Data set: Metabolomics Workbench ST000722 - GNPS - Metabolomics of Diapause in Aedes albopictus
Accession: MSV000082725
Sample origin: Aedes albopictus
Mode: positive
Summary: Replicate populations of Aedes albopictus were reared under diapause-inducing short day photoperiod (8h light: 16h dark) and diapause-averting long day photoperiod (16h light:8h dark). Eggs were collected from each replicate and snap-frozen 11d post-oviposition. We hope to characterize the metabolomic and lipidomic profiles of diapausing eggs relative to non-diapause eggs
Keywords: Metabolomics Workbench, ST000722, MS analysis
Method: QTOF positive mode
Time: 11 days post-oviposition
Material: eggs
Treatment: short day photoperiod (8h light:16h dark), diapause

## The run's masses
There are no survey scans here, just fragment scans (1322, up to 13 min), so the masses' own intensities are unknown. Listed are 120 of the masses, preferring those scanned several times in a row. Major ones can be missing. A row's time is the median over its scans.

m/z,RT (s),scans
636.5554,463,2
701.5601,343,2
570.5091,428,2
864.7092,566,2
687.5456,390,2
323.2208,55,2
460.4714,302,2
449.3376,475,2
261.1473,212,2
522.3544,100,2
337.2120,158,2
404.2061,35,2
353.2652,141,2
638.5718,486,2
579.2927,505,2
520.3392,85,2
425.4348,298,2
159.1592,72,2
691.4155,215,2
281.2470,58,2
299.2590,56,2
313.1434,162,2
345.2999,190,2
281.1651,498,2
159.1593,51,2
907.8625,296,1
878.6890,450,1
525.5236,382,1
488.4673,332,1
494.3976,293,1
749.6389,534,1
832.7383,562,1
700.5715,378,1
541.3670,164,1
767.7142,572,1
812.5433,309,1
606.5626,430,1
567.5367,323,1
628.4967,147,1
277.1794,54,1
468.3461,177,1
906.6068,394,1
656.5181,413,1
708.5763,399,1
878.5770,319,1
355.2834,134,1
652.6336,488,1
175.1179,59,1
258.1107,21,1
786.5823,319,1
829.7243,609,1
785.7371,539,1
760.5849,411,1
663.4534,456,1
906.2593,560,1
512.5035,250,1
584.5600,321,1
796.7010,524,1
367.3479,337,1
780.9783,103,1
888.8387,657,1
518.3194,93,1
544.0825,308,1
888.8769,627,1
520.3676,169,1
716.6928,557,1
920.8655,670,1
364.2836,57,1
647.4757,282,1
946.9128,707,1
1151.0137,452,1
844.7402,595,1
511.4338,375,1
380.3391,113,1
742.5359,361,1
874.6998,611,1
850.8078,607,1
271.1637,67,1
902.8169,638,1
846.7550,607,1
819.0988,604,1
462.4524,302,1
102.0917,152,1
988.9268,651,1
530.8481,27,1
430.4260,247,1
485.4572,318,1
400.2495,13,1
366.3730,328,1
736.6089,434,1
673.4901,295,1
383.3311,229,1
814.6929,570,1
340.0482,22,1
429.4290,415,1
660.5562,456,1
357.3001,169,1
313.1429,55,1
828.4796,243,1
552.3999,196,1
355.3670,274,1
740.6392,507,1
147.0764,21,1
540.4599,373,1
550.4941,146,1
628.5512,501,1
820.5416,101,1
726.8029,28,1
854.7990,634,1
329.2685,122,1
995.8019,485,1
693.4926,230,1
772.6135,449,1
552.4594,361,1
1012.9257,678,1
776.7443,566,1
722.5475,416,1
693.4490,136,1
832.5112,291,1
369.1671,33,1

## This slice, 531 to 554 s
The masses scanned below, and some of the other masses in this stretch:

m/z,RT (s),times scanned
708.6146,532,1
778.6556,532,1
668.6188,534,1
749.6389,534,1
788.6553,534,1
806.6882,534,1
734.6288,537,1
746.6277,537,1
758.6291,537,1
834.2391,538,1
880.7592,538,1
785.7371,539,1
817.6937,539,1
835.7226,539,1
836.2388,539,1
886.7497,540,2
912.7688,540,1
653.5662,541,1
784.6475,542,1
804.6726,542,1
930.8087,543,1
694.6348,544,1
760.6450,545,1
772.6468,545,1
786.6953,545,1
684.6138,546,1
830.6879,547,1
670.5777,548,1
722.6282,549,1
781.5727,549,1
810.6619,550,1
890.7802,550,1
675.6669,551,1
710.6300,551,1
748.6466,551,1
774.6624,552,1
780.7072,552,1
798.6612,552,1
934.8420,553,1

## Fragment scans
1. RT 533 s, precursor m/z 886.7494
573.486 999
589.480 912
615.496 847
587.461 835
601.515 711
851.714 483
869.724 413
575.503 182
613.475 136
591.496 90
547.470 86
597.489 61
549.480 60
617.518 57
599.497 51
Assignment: Ion formula probably C55H100NO7+.
Peaks:
547.470 C35H63O4+
573.486 C37H65O4+
575.503 C37H67O4+
589.480 C37H65O5+
591.496 C37H67O5+
597.489 C39H65O4+
601.515 C39H69O4+
615.496 C39H67O5+
851.714 C55H95O6+ (loss of H2O + NH3)
869.724 C55H97O7+ (loss of NH3)

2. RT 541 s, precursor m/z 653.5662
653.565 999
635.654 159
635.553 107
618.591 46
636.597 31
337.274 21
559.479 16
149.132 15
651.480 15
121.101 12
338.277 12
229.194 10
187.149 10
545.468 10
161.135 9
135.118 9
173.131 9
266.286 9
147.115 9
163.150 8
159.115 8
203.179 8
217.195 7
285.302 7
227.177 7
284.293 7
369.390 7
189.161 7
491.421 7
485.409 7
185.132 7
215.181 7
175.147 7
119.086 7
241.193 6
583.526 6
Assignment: Mass differences fit H2O to 635.553. Small ions: 173.131 C13H17+, 149.132 C11H17+, 135.118 C10H15+, 121.101 C9H13+.

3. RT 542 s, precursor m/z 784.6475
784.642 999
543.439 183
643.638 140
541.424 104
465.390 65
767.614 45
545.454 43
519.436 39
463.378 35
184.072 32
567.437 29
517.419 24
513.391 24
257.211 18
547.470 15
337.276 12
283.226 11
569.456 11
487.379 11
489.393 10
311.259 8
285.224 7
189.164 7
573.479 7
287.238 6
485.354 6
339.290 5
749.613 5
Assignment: Lipid: TG 46:6 (C49H82O6, [M+NH4]+).
Peaks:
257.211 C15H29O3+
283.226 C17H31O3+
311.259 C19H35O3+
463.378 C29H51O4+
465.390 C29H53O4+
487.379 C31H51O4+
489.393 C31H53O4+
513.391 C33H53O4+
541.424 C35H57O4+
543.439 C35H59O4+
545.454 C35H61O4+
547.470 C35H63O4+
567.437 C37H59O4+
569.456 C37H61O4+
643.638 C44H83O2+
767.614 C49H83O6+ (loss of NH3)
784.642 C49H86NO6+ (precursor)

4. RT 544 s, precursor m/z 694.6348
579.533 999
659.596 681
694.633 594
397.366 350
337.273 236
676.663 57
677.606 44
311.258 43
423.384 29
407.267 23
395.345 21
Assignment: The fragments point to diacylglycerol: DG 18:2_22:0, C43H80O5, [M+NH4]+.
Peaks:
311.258 C19H35O3+
337.273 C21H37O3+
397.366 C25H49O3+
579.533 C37H71O4+
659.596 C43H79O4+ (loss of H2O + NH3)
677.606 C43H81O5+ (loss of NH3)
694.633 C43H84NO5+ (precursor)

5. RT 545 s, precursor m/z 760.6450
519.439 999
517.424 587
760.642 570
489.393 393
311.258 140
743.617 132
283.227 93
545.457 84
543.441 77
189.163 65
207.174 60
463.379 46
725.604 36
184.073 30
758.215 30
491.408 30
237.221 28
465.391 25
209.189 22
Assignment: triacylglycerol; TG 44:4; C47H82O6; [M+NH4]+.
Peaks:
189.163 C14H21+
207.174 C14H23O+
283.227 C17H31O3+
311.258 C19H35O3+
463.379 C29H51O4+
489.393 C31H53O4+
517.424 C33H57O4+
519.439 C33H59O4+
543.441 C35H59O4+
545.457 C35H61O4+
743.617 C47H83O6+ (loss of NH3)
760.642 C47H86NO6+ (precursor)

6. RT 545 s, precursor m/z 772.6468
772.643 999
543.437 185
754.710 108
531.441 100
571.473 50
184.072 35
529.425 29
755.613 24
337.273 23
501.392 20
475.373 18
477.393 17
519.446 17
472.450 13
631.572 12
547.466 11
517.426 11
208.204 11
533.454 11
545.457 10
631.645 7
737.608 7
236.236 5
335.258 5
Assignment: Level 3: TG 45:5 | C48H82O6 | [M+NH4]+.
Peaks:
208.204 C14H26N+
337.273 C21H37O3+
472.450 C32H58NO+
477.393 C30H53O4+
501.392 C32H53O4+
517.426 C33H57O4+
529.425 C34H57O4+
531.441 C34H59O4+
533.454 C34H61O4+
543.437 C35H59O4+
545.457 C35H61O4+
571.473 C37H63O4+
755.613 C48H83O6+ (loss of NH3)
772.643 C48H86NO6+ (precursor)

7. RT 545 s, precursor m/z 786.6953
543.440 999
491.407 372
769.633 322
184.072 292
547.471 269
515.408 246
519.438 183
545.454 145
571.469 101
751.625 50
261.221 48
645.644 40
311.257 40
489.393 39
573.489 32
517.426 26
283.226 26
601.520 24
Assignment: Ion formula probably C50H92NO5+.
Peaks:
261.221 C18H29O+
491.407 C31H55O4+
515.408 C33H55O4+
519.438 C33H59O4+
543.440 C35H59O4+
545.454 C35H61O4+
547.471 C35H63O4+
571.469 C37H63O4+

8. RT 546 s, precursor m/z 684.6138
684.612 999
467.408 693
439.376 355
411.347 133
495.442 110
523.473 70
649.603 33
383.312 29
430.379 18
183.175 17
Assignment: Lipid: TG 38:0 (C41H78O6, [M+NH4]+).
Peaks:
411.347 C25H47O4+
439.376 C27H51O4+
467.408 C29H55O4+
495.442 C31H59O4+
523.473 C33H63O4+
684.612 C41H82NO6+ (precursor)

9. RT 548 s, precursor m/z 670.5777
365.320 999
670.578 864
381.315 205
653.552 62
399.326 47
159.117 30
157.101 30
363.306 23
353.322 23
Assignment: C43H76NO4+ fits the precursor's mass; [M+NH4]+ of C43H72O4. Structure not assigned.
Peaks:
365.320 C27H41+
381.315 C27H41O+
399.326 C27H43O2+
653.552 C43H73O4+ (loss of NH3)
670.578 C43H76NO4+ (precursor)

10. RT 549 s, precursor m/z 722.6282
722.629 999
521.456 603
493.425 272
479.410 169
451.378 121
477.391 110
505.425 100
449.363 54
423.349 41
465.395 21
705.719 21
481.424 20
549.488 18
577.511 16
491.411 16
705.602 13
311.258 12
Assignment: Lipid: TG 41:2 (C44H80O6, [M+NH4]+).
Peaks:
423.349 C26H47O4+
449.363 C28H49O4+
451.378 C28H51O4+
477.391 C30H53O4+
479.410 C30H55O4+
493.425 C31H57O4+
505.425 C32H57O4+
521.456 C33H61O4+
722.629 C44H84NO6+ (precursor)

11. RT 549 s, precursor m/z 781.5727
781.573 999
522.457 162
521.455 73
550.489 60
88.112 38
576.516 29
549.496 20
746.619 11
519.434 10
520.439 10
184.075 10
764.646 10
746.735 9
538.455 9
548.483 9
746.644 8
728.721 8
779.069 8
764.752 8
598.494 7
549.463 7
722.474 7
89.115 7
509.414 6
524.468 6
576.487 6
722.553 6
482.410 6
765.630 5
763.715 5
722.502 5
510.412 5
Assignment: Comes out with scan 5, and the two masses fit one molecule, C47H82O6, as [M+NH4]+ there and [M+K]+ here. So this ion is probably C47H82KO6+.
Peaks:
519.434 C35H60K+
521.455 C33H61O4+
522.457 C35H63K+•
550.489 C37H67K+•
781.573 C47H82KO6+ (precursor)

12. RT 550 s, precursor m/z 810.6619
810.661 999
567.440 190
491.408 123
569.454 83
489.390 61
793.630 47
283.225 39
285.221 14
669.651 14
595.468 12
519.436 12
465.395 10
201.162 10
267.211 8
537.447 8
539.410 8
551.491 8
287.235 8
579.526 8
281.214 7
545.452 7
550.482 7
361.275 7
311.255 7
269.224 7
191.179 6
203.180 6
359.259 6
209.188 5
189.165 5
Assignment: Level 3: TG 48:7 | C51H84O6 | [M+NH4]+.
Peaks:
267.211 C20H27+
283.225 C17H31O3+
285.221 C20H29O+
287.235 C20H31O+
489.390 C31H53O4+
491.408 C31H55O4+
539.410 C35H55O4+
567.440 C37H59O4+
569.454 C37H61O4+
595.468 C39H63O4+
669.651 C46H85O2+
793.630 C51H85O6+ (loss of NH3)
810.661 C51H88NO6+ (precursor)

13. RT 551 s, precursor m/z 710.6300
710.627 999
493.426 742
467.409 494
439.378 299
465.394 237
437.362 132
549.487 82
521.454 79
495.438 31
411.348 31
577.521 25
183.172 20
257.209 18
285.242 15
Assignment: triacylglycerol; TG 40:1; C43H80O6; [M+NH4]+.
Peaks:
411.348 C25H47O4+
437.362 C27H49O4+
439.378 C27H51O4+
465.394 C29H53O4+
467.409 C29H55O4+
493.426 C31H57O4+
495.438 C31H59O4+
521.454 C33H61O4+
549.487 C35H65O4+
710.627 C43H84NO6+ (precursor)

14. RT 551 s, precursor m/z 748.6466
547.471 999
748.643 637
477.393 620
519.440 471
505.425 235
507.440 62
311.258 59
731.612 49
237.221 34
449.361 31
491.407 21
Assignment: Level 3: TG 43:3 | C46H82O6 | [M+NH4]+. Only the total of carbons and double bonds is known.
Peaks:
311.258 C19H35O3+
477.393 C30H53O4+
505.425 C32H57O4+
507.440 C32H59O4+
519.440 C33H59O4+
547.471 C35H63O4+
748.643 C46H86NO6+ (precursor)

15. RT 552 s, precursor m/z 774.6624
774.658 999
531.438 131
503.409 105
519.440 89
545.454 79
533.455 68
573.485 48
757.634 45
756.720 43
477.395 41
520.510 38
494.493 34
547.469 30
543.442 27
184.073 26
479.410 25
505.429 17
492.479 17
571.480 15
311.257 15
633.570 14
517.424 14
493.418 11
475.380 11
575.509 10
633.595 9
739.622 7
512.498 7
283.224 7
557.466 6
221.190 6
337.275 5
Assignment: Composition C48H88NO6+; not identified further. Class: Glycerolipids.
Peaks:
221.190 C15H25O+
311.257 C19H35O3+
475.380 C30H51O4+
477.395 C30H53O4+
479.410 C30H55O4+
492.479 C32H62NO2+
494.493 C32H64NO2+
503.409 C32H55O4+
517.424 C33H57O4+
519.440 C33H59O4+
520.510 C34H66NO2+
531.438 C34H59O4+
533.455 C34H61O4+
543.442 C35H59O4+
545.454 C35H61O4+
547.469 C35H63O4+
573.485 C37H65O4+
633.570 C40H75NO4+•
633.595 C45H77O+
739.622 C48H83O5+ (loss of H2O + NH3)
757.634 C48H85O6+ (loss of NH3)
774.658 C48H88NO6+ (precursor)

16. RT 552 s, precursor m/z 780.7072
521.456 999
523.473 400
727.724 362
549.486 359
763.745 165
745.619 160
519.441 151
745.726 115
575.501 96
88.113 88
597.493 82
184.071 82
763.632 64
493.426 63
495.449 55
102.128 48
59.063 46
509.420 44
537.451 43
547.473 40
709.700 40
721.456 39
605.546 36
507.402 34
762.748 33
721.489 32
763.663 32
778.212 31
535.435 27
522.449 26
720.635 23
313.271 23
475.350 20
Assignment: Lipid: TG 45:1 (C48H90O6, [M+NH4]+). Sum composition; the individual chains are not resolved.
Peaks:
88.113 C5H14N+
102.128 C6H16N+
493.426 C31H57O4+
509.420 C31H57O5+
521.456 C33H61O4+
523.473 C33H63O4+
537.451 C33H61O5+
549.486 C35H65O4+

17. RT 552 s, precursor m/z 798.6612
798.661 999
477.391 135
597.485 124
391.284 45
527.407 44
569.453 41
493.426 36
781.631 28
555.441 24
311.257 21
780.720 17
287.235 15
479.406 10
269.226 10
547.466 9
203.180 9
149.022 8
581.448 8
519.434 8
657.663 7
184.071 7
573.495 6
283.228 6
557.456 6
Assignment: [M+NH4]+ of TG 47:6, C50H84O6 (rule-based lipid annotation).
Peaks:
203.180 C15H23+
269.226 C20H29+
287.235 C20H31O+
311.257 C19H35O3+
391.284 C24H39O4+
477.391 C30H53O4+
479.406 C30H55O4+
493.426 C31H57O4+
527.407 C34H55O4+
555.441 C36H59O4+
557.456 C36H61O4+
569.453 C37H61O4+
597.485 C39H65O4+
781.631 C50H85O6+ (loss of NH3)
798.661 C50H88NO6+ (precursor)

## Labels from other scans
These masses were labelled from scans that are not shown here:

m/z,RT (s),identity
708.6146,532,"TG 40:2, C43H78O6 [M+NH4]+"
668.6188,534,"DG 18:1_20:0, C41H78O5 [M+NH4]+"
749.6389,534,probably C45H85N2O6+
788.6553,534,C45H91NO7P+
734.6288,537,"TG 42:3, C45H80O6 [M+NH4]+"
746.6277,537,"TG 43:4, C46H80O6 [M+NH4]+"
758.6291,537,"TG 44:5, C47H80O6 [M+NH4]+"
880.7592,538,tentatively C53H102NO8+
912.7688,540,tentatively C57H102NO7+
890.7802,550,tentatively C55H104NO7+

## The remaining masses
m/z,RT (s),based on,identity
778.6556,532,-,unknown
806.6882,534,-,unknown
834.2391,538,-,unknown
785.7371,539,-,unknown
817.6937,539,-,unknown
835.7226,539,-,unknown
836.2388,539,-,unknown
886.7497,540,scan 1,tentatively C55H100NO7+
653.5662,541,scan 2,unknown
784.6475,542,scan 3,"TG 46:6, C49H82O6 [M+NH4]+"
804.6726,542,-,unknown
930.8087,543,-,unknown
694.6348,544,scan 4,"DG 18:2_22:0, C43H80O5 [M+NH4]+"
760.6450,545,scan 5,"TG 44:4, C47H82O6 [M+NH4]+"
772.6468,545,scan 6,"TG 45:5, C48H82O6 [M+NH4]+"
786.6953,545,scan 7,tentatively C50H92NO5+
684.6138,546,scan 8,"TG 38:0, C41H78O6 [M+NH4]+"
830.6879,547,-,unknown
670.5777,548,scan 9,probably C43H72O4 [M+NH4]+
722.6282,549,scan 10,"TG 41:2, C44H80O6 [M+NH4]+"
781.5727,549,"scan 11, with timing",probably [M+K]+ of the molecule that gives 760.6450 (TG 44:4)
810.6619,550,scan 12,"TG 48:7, C51H84O6 [M+NH4]+"
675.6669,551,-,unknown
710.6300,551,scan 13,"TG 40:1, C43H80O6 [M+NH4]+"
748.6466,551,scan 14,"TG 43:3, C46H82O6 [M+NH4]+"
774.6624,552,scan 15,C48H88NO6+
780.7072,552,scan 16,"TG 45:1, C48H90O6 [M+NH4]+"
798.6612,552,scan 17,"TG 47:6, C50H84O6 [M+NH4]+"
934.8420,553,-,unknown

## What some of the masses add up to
- At 545 s, 2 masses probably come from one molecule, TG 44:4 (C47H82O6): 760.6450 [M+NH4]+ and 781.5727 [M+K]+.